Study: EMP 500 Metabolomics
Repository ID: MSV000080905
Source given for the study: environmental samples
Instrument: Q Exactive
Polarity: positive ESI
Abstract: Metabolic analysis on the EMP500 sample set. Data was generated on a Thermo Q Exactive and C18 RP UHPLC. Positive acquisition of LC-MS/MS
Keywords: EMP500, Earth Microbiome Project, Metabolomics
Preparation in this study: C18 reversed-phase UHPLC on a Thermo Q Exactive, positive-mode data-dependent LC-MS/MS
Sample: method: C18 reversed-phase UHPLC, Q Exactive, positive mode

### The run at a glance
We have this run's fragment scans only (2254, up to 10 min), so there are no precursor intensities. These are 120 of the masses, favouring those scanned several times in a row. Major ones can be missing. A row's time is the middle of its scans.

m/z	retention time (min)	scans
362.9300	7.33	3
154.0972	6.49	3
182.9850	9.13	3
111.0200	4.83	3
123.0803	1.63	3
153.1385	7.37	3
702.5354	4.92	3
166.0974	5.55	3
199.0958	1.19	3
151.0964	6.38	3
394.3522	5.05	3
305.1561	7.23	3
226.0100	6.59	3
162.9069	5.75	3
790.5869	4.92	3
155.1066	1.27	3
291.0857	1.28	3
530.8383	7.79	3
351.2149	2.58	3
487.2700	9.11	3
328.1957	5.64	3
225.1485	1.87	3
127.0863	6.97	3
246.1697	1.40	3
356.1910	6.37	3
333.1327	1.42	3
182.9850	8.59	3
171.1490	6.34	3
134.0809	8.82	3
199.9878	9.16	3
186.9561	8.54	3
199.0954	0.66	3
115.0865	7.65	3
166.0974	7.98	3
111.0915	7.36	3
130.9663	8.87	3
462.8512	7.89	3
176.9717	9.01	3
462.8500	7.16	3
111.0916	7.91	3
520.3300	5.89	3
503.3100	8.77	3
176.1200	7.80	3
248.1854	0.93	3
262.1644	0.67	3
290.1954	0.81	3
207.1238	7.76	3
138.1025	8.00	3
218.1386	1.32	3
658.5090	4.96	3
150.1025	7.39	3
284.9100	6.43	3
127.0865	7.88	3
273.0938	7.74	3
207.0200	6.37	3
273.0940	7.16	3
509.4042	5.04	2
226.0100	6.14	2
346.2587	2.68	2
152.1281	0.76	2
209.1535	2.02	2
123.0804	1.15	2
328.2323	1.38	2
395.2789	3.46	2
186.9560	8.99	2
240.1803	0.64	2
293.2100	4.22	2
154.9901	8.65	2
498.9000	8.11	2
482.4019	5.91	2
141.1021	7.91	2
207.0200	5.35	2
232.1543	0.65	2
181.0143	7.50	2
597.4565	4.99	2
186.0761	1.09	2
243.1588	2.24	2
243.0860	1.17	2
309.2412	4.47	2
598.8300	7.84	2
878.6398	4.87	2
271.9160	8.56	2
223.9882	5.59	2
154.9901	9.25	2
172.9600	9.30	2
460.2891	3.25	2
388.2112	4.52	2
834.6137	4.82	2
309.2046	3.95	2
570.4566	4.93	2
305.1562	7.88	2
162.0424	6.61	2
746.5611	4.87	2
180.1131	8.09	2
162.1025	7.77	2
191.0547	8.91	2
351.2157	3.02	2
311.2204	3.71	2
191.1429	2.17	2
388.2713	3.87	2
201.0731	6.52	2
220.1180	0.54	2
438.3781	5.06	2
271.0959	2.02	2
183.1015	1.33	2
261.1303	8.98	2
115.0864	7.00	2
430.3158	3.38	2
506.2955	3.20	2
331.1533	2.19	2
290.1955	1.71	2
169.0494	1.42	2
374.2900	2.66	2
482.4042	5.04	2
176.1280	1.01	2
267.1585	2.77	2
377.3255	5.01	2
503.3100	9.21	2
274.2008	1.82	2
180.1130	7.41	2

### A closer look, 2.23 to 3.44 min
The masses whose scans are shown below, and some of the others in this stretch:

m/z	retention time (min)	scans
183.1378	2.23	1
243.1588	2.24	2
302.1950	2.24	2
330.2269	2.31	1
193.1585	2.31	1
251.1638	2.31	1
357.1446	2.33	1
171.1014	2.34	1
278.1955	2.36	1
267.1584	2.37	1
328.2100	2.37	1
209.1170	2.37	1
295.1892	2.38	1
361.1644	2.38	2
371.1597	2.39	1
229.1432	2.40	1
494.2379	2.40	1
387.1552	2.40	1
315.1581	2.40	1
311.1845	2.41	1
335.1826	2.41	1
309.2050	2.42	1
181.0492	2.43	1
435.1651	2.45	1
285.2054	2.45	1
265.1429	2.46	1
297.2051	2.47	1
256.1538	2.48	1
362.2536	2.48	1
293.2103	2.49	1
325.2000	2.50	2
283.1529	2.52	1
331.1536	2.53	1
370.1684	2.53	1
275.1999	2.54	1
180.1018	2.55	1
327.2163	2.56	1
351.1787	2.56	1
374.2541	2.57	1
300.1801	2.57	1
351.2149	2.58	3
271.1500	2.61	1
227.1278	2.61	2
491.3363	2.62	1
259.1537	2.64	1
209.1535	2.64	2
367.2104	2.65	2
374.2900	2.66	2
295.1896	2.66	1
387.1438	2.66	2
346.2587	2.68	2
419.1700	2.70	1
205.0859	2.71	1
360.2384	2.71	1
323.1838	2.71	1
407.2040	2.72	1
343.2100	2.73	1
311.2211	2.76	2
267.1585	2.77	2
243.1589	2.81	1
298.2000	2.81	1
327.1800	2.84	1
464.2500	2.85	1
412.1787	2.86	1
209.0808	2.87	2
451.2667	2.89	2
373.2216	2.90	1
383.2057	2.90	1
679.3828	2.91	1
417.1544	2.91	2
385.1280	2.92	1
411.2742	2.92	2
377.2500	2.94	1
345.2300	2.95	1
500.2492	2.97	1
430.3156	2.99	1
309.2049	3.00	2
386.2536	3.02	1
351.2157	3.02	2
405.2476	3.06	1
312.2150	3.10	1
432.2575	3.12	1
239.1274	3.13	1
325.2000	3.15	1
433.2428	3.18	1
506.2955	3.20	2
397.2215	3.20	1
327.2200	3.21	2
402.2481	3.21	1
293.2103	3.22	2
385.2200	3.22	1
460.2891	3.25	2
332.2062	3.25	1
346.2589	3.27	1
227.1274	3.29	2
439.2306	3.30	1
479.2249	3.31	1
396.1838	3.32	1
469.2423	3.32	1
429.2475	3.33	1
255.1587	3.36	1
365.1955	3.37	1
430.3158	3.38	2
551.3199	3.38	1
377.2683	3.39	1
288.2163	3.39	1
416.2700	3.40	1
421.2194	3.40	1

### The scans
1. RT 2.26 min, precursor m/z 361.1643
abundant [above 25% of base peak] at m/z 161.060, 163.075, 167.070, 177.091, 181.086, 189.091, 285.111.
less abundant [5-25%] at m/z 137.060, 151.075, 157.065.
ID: Ion formula C20H25O6+; adduct and structure open. Estimated probability 1.00.
Peak formulas, by exact mass: 137.060: C8H9O2+ | 151.075: C9H11O2+ | 157.065: C11H9O+ | 161.060: C10H9O2+ | 163.075: C10H11O2+ | 167.070: C9H11O3+ | 177.091: C11H13O2+ | 181.086: C10H13O3+ | 189.091: C12H13O2+ | 285.111: C17H17O4+

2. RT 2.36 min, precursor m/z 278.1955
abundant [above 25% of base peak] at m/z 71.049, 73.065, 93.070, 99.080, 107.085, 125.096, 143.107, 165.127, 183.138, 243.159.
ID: Likely formula C13H24O5 ([M+NH4]+, ion C13H28NO5+). Estimated probability 0.98.
Peak formulas, by exact mass: 71.049: C4H7O+ | 73.065: C4H9O+ | 93.070: C7H9+ | 99.080: C6H11O+ | 107.085: C8H11+ | 125.096: C8H13O+ | 143.107: C8H15O2+ | 165.127: C11H17O+ | 183.138: C11H19O2+ | 243.159: C13H23O4+

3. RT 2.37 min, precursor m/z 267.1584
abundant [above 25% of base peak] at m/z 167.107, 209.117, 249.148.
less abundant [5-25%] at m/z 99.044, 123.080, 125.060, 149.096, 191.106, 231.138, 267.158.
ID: Ion formula C15H23O4+; adduct and structure open. Estimated probability 1.00.
Peak formulas, by exact mass: 99.044: C5H7O2+ | 123.080: C8H11O+ | 125.060: C7H9O2+ | 149.096: C10H13O+ | 167.107: C10H15O2+ | 191.106: C12H15O2+ | 209.117: C12H17O3+ | 231.138: C15H19O2+ | 249.148: C15H21O3+ | 267.158: C15H23O4+ precursor

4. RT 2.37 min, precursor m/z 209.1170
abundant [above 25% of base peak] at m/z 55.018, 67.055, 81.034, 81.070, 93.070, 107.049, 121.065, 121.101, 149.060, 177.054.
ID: Ion formula C12H17O3+; adduct and structure open. Estimated probability 0.99.
Peak formulas, by exact mass: 55.018: C3H3O+ | 67.055: C5H7+ | 81.034: C5H5O+ | 81.070: C6H9+ | 93.070: C7H9+ | 107.049: C7H7O+ | 121.065: C8H9O+ | 121.101: C9H13+ | 149.060: C9H9O2+

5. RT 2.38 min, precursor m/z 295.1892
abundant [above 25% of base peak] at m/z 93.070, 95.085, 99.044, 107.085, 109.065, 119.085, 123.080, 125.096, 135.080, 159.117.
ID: Likely formula C17H26O4 ([M+H]+, ion C17H27O4+). Estimated probability 0.82.
Peak formulas, by exact mass: 93.070: C7H9+ | 95.085: C7H11+ | 99.044: C5H7O2+ | 107.085: C8H11+ | 109.065: C7H9O+ | 119.085: C9H11+ | 123.080: C8H11O+ | 125.096: C8H13O+ | 135.080: C9H11O+ | 159.117: C12H15+

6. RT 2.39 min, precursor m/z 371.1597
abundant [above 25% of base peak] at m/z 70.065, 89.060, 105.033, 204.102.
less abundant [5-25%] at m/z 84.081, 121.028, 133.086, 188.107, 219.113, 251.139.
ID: Likely formula C20H22N2O5 ([M+H]+, ion C20H23N2O5+). Estimated probability 0.92.
Peak formulas, by exact mass: 70.065: C4H8N+ | 84.081: C5H10N+ | 105.033: C7H5O+ | 121.028: C7H5O2+ | 188.107: C12H14NO+ | 204.102: C12H14NO2+ | 219.113: C12H15N2O2+ | 251.139: C13H19N2O3+

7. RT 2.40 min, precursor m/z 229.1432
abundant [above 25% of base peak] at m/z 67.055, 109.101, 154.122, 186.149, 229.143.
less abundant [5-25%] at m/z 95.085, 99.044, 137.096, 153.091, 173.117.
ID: Likely formula C12H20O4 ([M+H]+, ion C12H21O4+). Estimated probability 0.91.
Peak formulas, by exact mass: 67.055: C5H7+ | 95.085: C7H11+ | 99.044: C5H7O2+ | 109.101: C8H13+ | 137.096: C9H13O+ | 153.091: C9H13O2+ | 173.117: C9H17O3+ | 229.143: C12H21O4+ precursor

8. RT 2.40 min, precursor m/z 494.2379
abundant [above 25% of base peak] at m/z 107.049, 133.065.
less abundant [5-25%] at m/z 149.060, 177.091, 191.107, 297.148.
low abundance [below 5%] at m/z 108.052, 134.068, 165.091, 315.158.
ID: 1,7-bis(4-hydroxyphenyl)-5-[(2R,3R,4S,5S,6R)-3,4,5-trihydroxy-6-(hydroxymethyl)oxan-2-yl]oxyheptan-3-one, C25H32O9, [M+NH4]+, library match (level 2). SMILES O=C(CCc1ccc(O)cc1)CC(CCc1ccc(O)cc1)OC1OC(CO)C(O)C(O)C1O Regioisomers cannot be ruled out by MS2.
Peak formulas, by exact mass: 107.049: C7H7O+ | 133.065: C9H9O+ | 149.060: C9H9O2+ | 165.091: C10H13O2+ | 177.091: C11H13O2+ | 191.107: C12H15O2+ | 297.148: C19H21O3+ | 315.158: C19H23O4+

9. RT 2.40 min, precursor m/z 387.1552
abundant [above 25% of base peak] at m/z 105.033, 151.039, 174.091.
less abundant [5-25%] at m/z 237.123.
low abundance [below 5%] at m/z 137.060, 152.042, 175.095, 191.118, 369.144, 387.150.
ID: Likely formula C20H22N2O6 ([M+H]+, ion C20H23N2O6+). Estimated probability 1.00.
Peak formulas, by exact mass: 105.033: C7H5O+ | 151.039: C8H7O3+ | 174.091: C11H12NO+ | 237.123: C12H17N2O3+

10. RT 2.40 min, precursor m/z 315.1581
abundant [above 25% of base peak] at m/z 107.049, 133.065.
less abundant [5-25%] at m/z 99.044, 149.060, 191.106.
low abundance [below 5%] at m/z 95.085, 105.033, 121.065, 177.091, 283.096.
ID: [M+H]+ of C19H22O4. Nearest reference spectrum Platyphyllonol, Oc1ccc(CCC(O)CC(=O)CCc2ccc(O)cc2)cc1; the fit is partial, so an isomer is as likely.
Peak formulas, by exact mass: 107.049: C7H7O+ | 121.065: C8H9O+ | 133.065: C9H9O+

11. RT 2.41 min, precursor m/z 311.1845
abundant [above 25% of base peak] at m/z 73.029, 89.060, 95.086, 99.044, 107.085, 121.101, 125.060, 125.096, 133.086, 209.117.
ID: Ion formula C17H27O5+; adduct and structure open. Estimated probability 0.95.
Peak formulas, by exact mass: 73.029: C3H5O2+ | 95.086: C7H11+ | 99.044: C5H7O2+ | 107.085: C8H11+ | 121.101: C9H13+ | 125.060: C7H9O2+ | 125.096: C8H13O+ | 209.117: C12H17O3+

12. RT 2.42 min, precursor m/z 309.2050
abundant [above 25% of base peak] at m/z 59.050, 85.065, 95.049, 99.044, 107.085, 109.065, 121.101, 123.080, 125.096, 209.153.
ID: Ion formula C18H29O4+; adduct and structure open. Estimated probability 0.99.
Peak formulas, by exact mass: 59.050: C3H7O+ | 85.065: C5H9O+ | 95.049: C6H7O+ | 99.044: C5H7O2+ | 107.085: C8H11+ | 109.065: C7H9O+ | 121.101: C9H13+ | 123.080: C8H11O+ | 125.096: C8H13O+ | 209.153: C13H21O2+

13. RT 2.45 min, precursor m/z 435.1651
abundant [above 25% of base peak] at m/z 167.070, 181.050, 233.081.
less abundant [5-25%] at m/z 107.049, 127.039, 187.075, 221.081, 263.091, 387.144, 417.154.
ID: Likely formula C22H26O9 ([M+H]+, ion C22H27O9+). Estimated probability 0.97.
Peak formulas, by exact mass: 107.049: C7H7O+ | 127.039: C6H7O3+ | 167.070: C9H11O3+ | 181.050: C9H9O4+ | 187.075: C12H11O2+ | 221.081: C12H13O4+ | 233.081: C13H13O4+ | 263.091: C14H15O5+ | 387.144: C21H23O7+ | 417.154: C22H25O8+
Chance of each structure for C22H26O9 [M+H]+: Ciwujiatone, COc1cc(C(=O)C2COC(c3cc(OC)c(O)c(OC)c3)C2CO)cc(OC)c1O, p=0.45 | COc1cc(C2OCC3C2COC3(O)c2cc(OC)c(O)c(OC)c2)cc(OC)c1O (in silico), p=0.03 | none of these, p=0.52

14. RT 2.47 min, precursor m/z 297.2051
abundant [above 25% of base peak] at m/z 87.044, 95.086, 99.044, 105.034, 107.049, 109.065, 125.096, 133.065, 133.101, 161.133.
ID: Tentative composition C17H29O4+. Estimated probability 0.75.
Peak formulas, by exact mass: 87.044: C4H7O2+ | 95.086: C7H11+ | 99.044: C5H7O2+ | 105.034: C7H5O+ | 107.049: C7H7O+ | 109.065: C7H9O+ | 125.096: C8H13O+ | 133.065: C9H9O+ | 133.101: C10H13+ | 161.133: C12H17+

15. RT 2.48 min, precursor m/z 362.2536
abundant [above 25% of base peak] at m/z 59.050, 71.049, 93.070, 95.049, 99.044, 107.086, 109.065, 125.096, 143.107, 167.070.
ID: Likely formula C18H32O6 ([M+NH4]+, ion C18H36NO6+). Estimated probability 0.99.
Peak formulas, by exact mass: 59.050: C3H7O+ | 71.049: C4H7O+ | 93.070: C7H9+ | 95.049: C6H7O+ | 99.044: C5H7O2+ | 107.086: C8H11+ | 109.065: C7H9O+ | 125.096: C8H13O+ | 143.107: C8H15O2+ | 167.070: C9H11O3+
Chance of each structure for C18H32O6 [M+NH4]+: delta14-10-PhytoF, CCC(O)C=CC1OC(C(O)CCCCCCCC(=O)O)CC1O, p=0.06 | delta14-9-PhytoF, CCC(O)C=CC(O)C1CC(O)C(CCCCCCCC(=O)O)O1, p=0.05 | FA 18:2+4O, CCC(O)C1CC(O)C(C=CC(O)CCCCCCCC(=O)O)O1, p=0.04 | none of these, p=0.85

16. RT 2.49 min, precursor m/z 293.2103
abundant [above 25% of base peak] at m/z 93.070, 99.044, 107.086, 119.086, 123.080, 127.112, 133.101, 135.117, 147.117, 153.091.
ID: Ion formula C18H29O3+; adduct and structure open. Estimated probability 1.00.
Peak formulas, by exact mass: 93.070: C7H9+ | 99.044: C5H7O2+ | 107.086: C8H11+ | 119.086: C9H11+ | 123.080: C8H11O+ | 127.112: C8H15O+ | 133.101: C10H13+ | 135.117: C10H15+ | 147.117: C11H15+ | 153.091: C9H13O2+

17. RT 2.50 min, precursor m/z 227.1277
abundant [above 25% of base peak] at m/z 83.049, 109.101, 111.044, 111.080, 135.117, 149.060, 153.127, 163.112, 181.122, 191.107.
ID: Ion formula C12H19O4+; adduct and structure open. Estimated probability 1.00.
Peak formulas, by exact mass: 83.049: C5H7O+ | 109.101: C8H13+ | 111.044: C6H7O2+ | 111.080: C7H11O+ | 135.117: C10H15+ | 149.060: C9H9O2+ | 153.127: C10H17O+ | 163.112: C11H15O+ | 181.122: C11H17O2+ | 191.107: C12H15O2+

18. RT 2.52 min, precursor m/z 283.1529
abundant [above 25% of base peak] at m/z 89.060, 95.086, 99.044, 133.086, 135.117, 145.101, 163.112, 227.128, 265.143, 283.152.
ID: Ion formula C15H23O5+; adduct and structure open. Estimated probability 1.00.
Peak formulas, by exact mass: 89.060: C4H9O2+ | 95.086: C7H11+ | 99.044: C5H7O2+ | 133.086: C6H13O3+ | 135.117: C10H15+ | 145.101: C11H13+ | 163.112: C11H15O+ | 227.128: C12H19O4+ | 265.143: C15H21O4+ | 283.152: C15H23O5+ precursor

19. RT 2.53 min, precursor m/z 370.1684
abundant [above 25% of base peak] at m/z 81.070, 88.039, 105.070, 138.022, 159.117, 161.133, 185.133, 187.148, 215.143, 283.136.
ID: Likely formula C18H27NO5S ([M+H]+, ion C18H28NO5S+). Estimated probability 0.98.
Peak formulas, by exact mass: 81.070: C6H9+ | 88.039: C3H6NO2+ | 105.070: C8H9+ | 138.022: C3H8NO3S+ | 159.117: C12H15+ | 161.133: C12H17+ | 185.133: C14H17+ | 187.148: C14H19+ | 215.143: C15H19O+ | 283.136: C15H23O3S+

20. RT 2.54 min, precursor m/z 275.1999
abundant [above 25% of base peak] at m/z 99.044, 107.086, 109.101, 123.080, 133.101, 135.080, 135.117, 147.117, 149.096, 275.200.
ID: Ion formula C18H27O2+; adduct and structure open. Estimated probability 1.00.
Peak formulas, by exact mass: 99.044: C5H7O2+ | 107.086: C8H11+ | 109.101: C8H13+ | 123.080: C8H11O+ | 133.101: C10H13+ | 135.080: C9H11O+ | 135.117: C10H15+ | 147.117: C11H15+ | 149.096: C10H13O+ | 275.200: C18H27O2+ precursor

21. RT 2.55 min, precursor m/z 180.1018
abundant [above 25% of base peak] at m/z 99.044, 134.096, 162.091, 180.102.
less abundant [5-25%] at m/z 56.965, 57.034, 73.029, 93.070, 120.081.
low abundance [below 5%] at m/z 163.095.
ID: Likely formula C10H13NO2 ([M+H]+, ion C10H14NO2+). Estimated probability 0.85.
Peak formulas, by exact mass: 57.034: C3H5O+ | 73.029: C3H5O2+ | 93.070: C7H9+ | 99.044: C5H7O2+ | 120.081: C8H10N+ | 134.096: C9H12N+ | 162.091: C10H12NO+ | 180.102: C10H14NO2+ precursor

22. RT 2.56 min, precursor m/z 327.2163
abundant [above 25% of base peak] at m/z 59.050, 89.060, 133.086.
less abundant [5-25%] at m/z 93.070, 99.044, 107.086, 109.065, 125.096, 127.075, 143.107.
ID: Elutes with scan 15, and the two masses fit one molecule, C18H32O6, as [M+NH4]+ there and [M+H-H2O]+ here. That would make the ion C18H31O5+.
Peak formulas, by exact mass: 59.050: C3H7O+ | 93.070: C7H9+ | 99.044: C5H7O2+ | 107.086: C8H11+ | 109.065: C7H9O+ | 125.096: C8H13O+ | 127.075: C7H11O2+ | 143.107: C8H15O2+

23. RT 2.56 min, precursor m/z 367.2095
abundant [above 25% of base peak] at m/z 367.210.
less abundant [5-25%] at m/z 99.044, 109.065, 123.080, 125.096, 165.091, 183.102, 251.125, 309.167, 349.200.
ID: Likely formula C18H32O6 ([M+Na]+, ion C18H32NaO6+). This ion alone may not settle the call. Estimated probability 0.90.
Peak formulas, by exact mass: 99.044: C5H7O2+ | 109.065: C7H9O+ | 123.080: C8H11O+ | 125.096: C8H13O+ | 165.091: C10H13O2+ | 183.102: C10H15O3+ | 251.125: C12H20NaO4+ | 309.167: C15H26NaO5+ | 349.200: C18H30NaO5+ | 367.210: C18H32NaO6+ precursor

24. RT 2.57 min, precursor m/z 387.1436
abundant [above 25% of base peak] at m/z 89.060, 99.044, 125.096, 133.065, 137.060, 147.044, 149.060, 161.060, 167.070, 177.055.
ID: Ion formula C21H23O7+; adduct and structure open. Estimated probability 0.99.
Peak formulas, by exact mass: 89.060: C4H9O2+ | 99.044: C5H7O2+ | 125.096: C8H13O+ | 133.065: C9H9O+ | 137.060: C8H9O2+ | 147.044: C9H7O2+ | 149.060: C9H9O2+ | 161.060: C10H9O2+ | 167.070: C9H11O3+ | 177.055: C10H9O3+
Chance of each structure for C21H24O8 [M+H-H2O]+: COc1cc(C=CC=O)ccc1OC(CO)C(O)c1cc(OC)c(O)c(OC)c1, p=0.20 | Nitidanin, COc1cc(C2Oc3cc(C=CCO)cc(OC)c3OC2CO)cc(OC)c1O, p=0.15 | C=CC(O)c1cc(OC)c2c(c1)OC(c1cc(OC)c(O)c(OC)c1)C(CO)O2, p=0.04 | none of these, p=0.61

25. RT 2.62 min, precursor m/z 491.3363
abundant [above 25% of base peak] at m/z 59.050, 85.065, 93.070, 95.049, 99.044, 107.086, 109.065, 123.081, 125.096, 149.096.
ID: Ion formula C29H47O6+; adduct and structure open. Estimated probability 0.93.
Peak formulas, by exact mass: 59.050: C3H7O+ | 85.065: C5H9O+ | 93.070: C7H9+ | 95.049: C6H7O+ | 99.044: C5H7O2+ | 107.086: C8H11+ | 109.065: C7H9O+ | 123.081: C8H11O+ | 125.096: C8H13O+ | 149.096: C10H13O+

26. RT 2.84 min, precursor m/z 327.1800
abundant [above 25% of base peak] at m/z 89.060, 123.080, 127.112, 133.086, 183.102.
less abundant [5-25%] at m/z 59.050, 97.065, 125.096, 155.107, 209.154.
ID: Ion formula C17H27O6+; adduct and structure open. Estimated probability 0.99.
Peak formulas, by exact mass: 59.050: C3H7O+ | 89.060: C4H9O2+ | 97.065: C6H9O+ | 123.080: C8H11O+ | 125.096: C8H13O+ | 127.112: C8H15O+ | 133.086: C6H13O3+ | 155.107: C9H15O2+ | 183.102: C10H15O3+ | 209.154: C13H21O2+

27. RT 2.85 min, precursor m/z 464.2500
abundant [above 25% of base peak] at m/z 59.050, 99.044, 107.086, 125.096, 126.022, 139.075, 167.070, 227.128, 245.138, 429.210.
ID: Likely formula C21H34O10 ([M+NH4]+, ion C21H38NO10+). Estimated probability 0.93.
Peak formulas, by exact mass: 59.050: C3H7O+ | 99.044: C5H7O2+ | 107.086: C8H11+ | 125.096: C8H13O+ | 139.075: C8H11O2+ | 167.070: C9H11O3+ | 227.128: C12H19O4+ | 245.138: C12H21O5+ | 429.210: C21H33O9+

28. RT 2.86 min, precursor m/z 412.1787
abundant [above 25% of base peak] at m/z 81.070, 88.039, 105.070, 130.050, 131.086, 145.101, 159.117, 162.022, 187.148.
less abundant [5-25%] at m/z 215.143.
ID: Ion formula C20H30NO6S+; adduct and structure open. Estimated probability 0.99.
Peak formulas, by exact mass: 81.070: C6H9+ | 88.039: C3H6NO2+ | 105.070: C8H9+ | 130.050: C5H8NO3+ | 131.086: C10H11+ | 145.101: C11H13+ | 159.117: C12H15+ | 162.022: C5H8NO3S+ | 187.148: C14H19+ | 215.143: C15H19O+

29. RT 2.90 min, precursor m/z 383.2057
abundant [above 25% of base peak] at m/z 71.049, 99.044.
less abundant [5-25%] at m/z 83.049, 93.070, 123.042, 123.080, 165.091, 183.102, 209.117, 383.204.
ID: Ion formula C20H31O7+; adduct and structure open. This ion alone may not settle the call. Estimated probability 0.90.
Peak formulas, by exact mass: 71.049: C4H7O+ | 83.049: C5H7O+ | 93.070: C7H9+ | 99.044: C5H7O2+ | 123.080: C8H11O+ | 165.091: C10H13O2+ | 183.102: C10H15O3+ | 209.117: C12H17O3+ | 383.204: C20H31O7+ precursor

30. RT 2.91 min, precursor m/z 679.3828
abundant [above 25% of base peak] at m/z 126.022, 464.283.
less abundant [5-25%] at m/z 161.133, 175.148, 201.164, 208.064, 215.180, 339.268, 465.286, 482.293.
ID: Likely formula C32H55NO11S ([M+NH4]+, ion C32H59N2O11S+). Estimated probability 0.95.
Peak formulas, by exact mass: 126.022: C2H8NO3S+ | 161.133: C12H17+ | 175.148: C13H19+ | 201.164: C15H21+ | 208.064: C7H14NO4S+ | 215.180: C16H23+ | 339.268: C24H35O+ | 464.283: C22H42NO9+ | 482.293: C26H44NO5S+
Chance of each structure for C32H55NO11S [M+NH4]+: CC(CCC(=O)NCCS(=O)(=O)O)C1CCC2C3C(O)CC4CC(OC5OC(CO)C(O)C(O)C5O)CCC4(C)C3CCC12C (in silico), p=0.09 | CC(CCC(=O)NCCS(=O)(=O)O)C1CCC2C3C(OC4OC(CO)C(O)C(O)C4O)CC4CC(O)CCC4(C)C3CCC12C (in silico), p=0.03 | none of these, p=0.88

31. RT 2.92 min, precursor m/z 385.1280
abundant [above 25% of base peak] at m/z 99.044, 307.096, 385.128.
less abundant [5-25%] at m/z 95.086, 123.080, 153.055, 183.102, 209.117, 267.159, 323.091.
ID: Tentative composition C21H21O7+. Estimated probability 0.77.
Peak formulas, by exact mass: 95.086: C7H11+ | 99.044: C5H7O2+ | 123.080: C8H11O+ | 153.055: C8H9O3+ | 183.102: C10H15O3+ | 307.096: C19H15O4+ | 323.091: C19H15O5+ | 385.128: C21H21O7+ precursor

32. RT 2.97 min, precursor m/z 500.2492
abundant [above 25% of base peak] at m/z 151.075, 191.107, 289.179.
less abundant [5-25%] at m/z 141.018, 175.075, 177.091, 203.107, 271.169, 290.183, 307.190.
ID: Likely formula C24H34O10 ([M+NH4]+, ion C24H38NO10+). Estimated probability 0.98.
Peak formulas, by exact mass: 141.018: C6H5O4+ | 151.075: C9H11O2+ | 175.075: C11H11O2+ | 177.091: C11H13O2+ | 191.107: C12H15O2+ | 203.107: C13H15O2+ | 271.169: C18H23O2+ | 289.179: C18H25O3+ | 307.190: C18H27O4+

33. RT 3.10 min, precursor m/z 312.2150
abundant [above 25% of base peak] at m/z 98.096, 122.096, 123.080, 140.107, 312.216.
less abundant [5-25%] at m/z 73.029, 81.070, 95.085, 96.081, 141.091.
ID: Ion formula C17H30NO4+; adduct and structure open. Estimated probability 0.99.
Peak formulas, by exact mass: 73.029: C3H5O2+ | 81.070: C6H9+ | 95.085: C7H11+ | 96.081: C6H10N+ | 98.096: C6H12N+ | 122.096: C8H12N+ | 123.080: C8H11O+ | 140.107: C8H14NO+ | 141.091: C8H13O2+ | 312.216: C17H30NO4+ precursor

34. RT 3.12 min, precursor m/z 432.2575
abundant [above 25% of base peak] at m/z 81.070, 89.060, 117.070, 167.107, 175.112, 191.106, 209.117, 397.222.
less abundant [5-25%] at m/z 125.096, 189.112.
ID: Likely formula C21H34O8 ([M+NH4]+, ion C21H38NO8+). Estimated probability 0.96.
Peak formulas, by exact mass: 81.070: C6H9+ | 89.060: C4H9O2+ | 117.070: C9H9+ | 125.096: C8H13O+ | 167.107: C10H15O2+ | 175.112: C12H15O+ | 189.112: C9H17O4+ | 191.106: C12H15O2+ | 209.117: C12H17O3+ | 397.222: C21H33O7+

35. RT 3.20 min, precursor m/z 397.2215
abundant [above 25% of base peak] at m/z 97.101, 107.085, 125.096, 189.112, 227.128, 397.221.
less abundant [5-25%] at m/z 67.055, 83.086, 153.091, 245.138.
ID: Ion formula C21H33O7+; adduct and structure open. This ion alone may not settle the call. Estimated probability 0.92.
Peak formulas, by exact mass: 67.055: C5H7+ | 83.086: C6H11+ | 97.101: C7H13+ | 107.085: C8H11+ | 125.096: C8H13O+ | 153.091: C9H13O2+ | 189.112: C9H17O4+ | 227.128: C12H19O4+ | 245.138: C12H21O5+ | 397.221: C21H33O7+ precursor

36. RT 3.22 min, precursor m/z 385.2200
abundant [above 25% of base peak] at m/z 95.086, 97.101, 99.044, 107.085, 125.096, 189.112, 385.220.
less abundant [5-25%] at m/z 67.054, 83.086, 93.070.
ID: Ion formula C20H33O7+; adduct and structure open. This ion alone may not settle the call. Estimated probability 0.93.
Peak formulas, by exact mass: 67.054: C5H7+ | 83.086: C6H11+ | 93.070: C7H9+ | 95.086: C7H11+ | 97.101: C7H13+ | 99.044: C5H7O2+ | 107.085: C8H11+ | 125.096: C8H13O+ | 189.112: C9H17O4+ | 385.220: C20H33O7+ precursor

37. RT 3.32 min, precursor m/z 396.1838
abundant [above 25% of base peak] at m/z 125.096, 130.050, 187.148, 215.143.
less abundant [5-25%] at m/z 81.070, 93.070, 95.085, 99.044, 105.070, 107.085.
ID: Likely formula C20H29NO5S ([M+H]+, ion C20H30NO5S+). Estimated probability 0.74.
Peak formulas, by exact mass: 81.070: C6H9+ | 93.070: C7H9+ | 95.085: C7H11+ | 99.044: C5H7O2+ | 105.070: C8H9+ | 107.085: C8H11+ | 125.096: C8H13O+ | 130.050: C5H8NO3+ | 187.148: C14H19+ | 215.143: C15H19O+
Chance of each structure for C20H29NO5S [M+H]+: latrunculin B, CC1=CC(=O)OC2CC(CCC(C)C=CCC1)OC(O)(C1CSC(=O)N1)C2, p=0.43 | none of these, p=0.57

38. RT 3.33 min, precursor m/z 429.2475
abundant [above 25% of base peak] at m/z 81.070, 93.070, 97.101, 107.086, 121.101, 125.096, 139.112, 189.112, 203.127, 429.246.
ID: Ion formula C22H37O8+; adduct and structure open. Estimated probability 0.98.
Peak formulas, by exact mass: 81.070: C6H9+ | 93.070: C7H9+ | 97.101: C7H13+ | 107.086: C8H11+ | 121.101: C9H13+ | 125.096: C8H13O+ | 139.112: C9H15O+ | 189.112: C9H17O4+ | 203.127: C10H19O4+ | 429.246: C22H37O8+ precursor

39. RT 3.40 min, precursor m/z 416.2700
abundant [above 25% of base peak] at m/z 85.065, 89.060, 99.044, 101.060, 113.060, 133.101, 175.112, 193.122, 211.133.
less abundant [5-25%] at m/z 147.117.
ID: By mass alone: 147.117 C11H15+, 133.101 C10H13+, 113.060 C6H9O2+, 101.060 C5H9O2+, 99.044 C5H7O2+, 89.060 C4H9O2+, 85.065 C5H9O+. Possible markers: 89.060 (polyethylene glycol unit).

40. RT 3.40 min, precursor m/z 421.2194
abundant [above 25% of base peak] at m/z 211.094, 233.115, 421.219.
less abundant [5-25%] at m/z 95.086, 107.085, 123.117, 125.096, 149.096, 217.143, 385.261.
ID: Likely formula C21H34O7 ([M+Na]+, ion C21H34NaO7+). Estimated probability 0.93.
Peak formulas, by exact mass: 95.086: C7H11+ | 107.085: C8H11+ | 123.117: C9H15+ | 125.096: C8H13O+ | 149.096: C10H13O+ | 211.094: C9H16NaO4+ | 217.143: C11H21O4+ | 233.115: C12H18NaO3+ | 421.219: C21H34NaO7+ precursor

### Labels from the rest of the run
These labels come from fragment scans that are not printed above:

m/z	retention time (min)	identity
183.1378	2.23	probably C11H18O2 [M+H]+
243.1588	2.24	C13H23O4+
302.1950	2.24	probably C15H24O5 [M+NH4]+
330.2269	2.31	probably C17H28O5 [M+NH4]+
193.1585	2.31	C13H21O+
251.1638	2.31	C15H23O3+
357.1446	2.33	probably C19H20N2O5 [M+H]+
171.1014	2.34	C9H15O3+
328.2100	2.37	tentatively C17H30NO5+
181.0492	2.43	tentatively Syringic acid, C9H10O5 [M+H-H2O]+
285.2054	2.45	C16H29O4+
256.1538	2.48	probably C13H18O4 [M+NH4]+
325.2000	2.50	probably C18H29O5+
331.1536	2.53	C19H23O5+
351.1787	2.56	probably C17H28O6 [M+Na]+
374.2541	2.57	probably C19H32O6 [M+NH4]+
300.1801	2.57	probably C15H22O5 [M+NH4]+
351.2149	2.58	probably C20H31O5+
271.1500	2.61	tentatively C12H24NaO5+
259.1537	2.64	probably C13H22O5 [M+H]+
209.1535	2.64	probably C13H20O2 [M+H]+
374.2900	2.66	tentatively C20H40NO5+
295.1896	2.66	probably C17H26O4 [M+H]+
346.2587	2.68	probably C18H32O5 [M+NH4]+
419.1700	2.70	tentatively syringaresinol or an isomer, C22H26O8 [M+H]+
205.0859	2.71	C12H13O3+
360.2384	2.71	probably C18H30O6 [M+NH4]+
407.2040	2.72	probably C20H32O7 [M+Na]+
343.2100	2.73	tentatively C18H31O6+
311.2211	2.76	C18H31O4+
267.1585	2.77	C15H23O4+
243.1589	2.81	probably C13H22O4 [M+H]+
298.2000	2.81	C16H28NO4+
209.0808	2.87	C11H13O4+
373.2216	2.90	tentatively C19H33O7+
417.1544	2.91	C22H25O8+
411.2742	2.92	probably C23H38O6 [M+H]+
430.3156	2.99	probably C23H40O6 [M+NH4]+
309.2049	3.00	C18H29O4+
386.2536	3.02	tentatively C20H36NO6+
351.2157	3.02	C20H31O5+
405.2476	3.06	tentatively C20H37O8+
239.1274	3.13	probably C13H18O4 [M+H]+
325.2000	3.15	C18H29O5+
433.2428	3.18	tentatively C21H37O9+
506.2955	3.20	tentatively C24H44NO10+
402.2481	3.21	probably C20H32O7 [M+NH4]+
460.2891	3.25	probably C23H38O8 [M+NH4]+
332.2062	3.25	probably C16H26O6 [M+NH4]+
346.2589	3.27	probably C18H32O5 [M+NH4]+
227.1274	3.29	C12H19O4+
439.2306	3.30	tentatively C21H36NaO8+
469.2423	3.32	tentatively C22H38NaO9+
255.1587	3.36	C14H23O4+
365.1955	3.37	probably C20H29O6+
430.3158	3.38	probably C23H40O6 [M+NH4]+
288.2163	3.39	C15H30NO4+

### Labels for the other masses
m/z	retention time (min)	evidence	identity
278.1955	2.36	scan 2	probably C13H24O5 [M+NH4]+
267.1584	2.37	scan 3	C15H23O4+
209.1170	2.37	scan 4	C12H17O3+
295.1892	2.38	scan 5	probably C17H26O4 [M+H]+
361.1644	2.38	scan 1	C20H25O6+
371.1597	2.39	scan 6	probably C20H22N2O5 [M+H]+
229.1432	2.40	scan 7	probably C12H20O4 [M+H]+
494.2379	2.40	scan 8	putatively 1,7-bis(4-hydroxyphenyl)-5-[(2R,3R,4S,5S,6R)-3,4,5-trihydroxy-6-(hydroxymethyl)oxan-2-yl]oxyheptan-3-one or an isomer, C25H32O9 [M+NH4]+
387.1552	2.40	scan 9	probably C20H22N2O6 [M+H]+
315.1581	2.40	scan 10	tentatively Platyphyllonol or an isomer, C19H22O4 [M+H]+
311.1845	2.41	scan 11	C17H27O5+
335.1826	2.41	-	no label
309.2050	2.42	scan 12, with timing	probably [M+H-2H2O]+ of the molecule that gives 362.2536 (C18H32O6)
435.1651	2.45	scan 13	probably C22H26O9 [M+H]+
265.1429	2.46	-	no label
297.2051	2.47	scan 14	tentatively C17H29O4+
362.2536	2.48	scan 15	probably C18H32O6 [M+NH4]+
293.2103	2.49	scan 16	C18H29O3+
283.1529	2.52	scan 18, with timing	probably [M+H]+ of the molecule that gives 300.1801 (C15H22O5)
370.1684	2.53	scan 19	probably C18H27NO5S [M+H]+
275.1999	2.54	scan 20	C18H27O2+
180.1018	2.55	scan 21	probably C10H13NO2 [M+H]+
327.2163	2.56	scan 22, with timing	probably [M+H-H2O]+ of the molecule that gives 362.2536 (C18H32O6)
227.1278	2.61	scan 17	C12H19O4+
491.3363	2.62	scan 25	C29H47O6+
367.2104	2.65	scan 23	probably C18H32O6 [M+Na]+
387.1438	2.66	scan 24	C21H23O7+
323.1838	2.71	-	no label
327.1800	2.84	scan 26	C17H27O6+
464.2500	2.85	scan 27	probably C21H34O10 [M+NH4]+
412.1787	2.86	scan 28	C20H30NO6S+
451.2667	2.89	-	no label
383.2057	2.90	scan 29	probably C20H31O7+
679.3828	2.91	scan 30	probably C32H55NO11S [M+NH4]+
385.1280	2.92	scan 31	tentatively C21H21O7+
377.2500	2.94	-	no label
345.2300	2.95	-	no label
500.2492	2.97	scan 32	probably C24H34O10 [M+NH4]+
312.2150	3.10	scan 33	C17H30NO4+
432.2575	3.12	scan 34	probably C21H34O8 [M+NH4]+
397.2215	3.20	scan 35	probably C21H33O7+
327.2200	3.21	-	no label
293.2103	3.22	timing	probably [M+H-2H2O]+ of the molecule that gives 346.2589 (C18H32O5)
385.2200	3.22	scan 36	probably C20H33O7+
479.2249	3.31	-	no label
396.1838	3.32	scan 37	probably C20H29NO5S [M+H]+
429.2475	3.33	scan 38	C22H37O8+
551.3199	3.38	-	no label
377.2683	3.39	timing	probably [M+H-2H2O]+ of the molecule that gives 430.3158 (C23H40O6)
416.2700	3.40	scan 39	no label
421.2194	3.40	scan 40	probably C21H34O7 [M+Na]+

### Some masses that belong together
- At 2.48 min, 3 masses probably come from one molecule, C18H32O6: 362.2536 [M+NH4]+, 327.2163 [M+H-H2O]+ and 309.2050 [M+H-2H2O]+.
- At 2.57 min, 2 masses probably come from one molecule, C15H22O5: 300.1801 [M+NH4]+ and 283.1529 [M+H]+.
- At 3.27 min, 2 masses probably come from one molecule, C18H32O5: 346.2589 [M+NH4]+ and 293.2103 [M+H-2H2O]+.
- At 3.38 min, 2 masses probably come from one molecule, C23H40O6: 430.3158 [M+NH4]+ and 377.2683 [M+H-2H2O]+.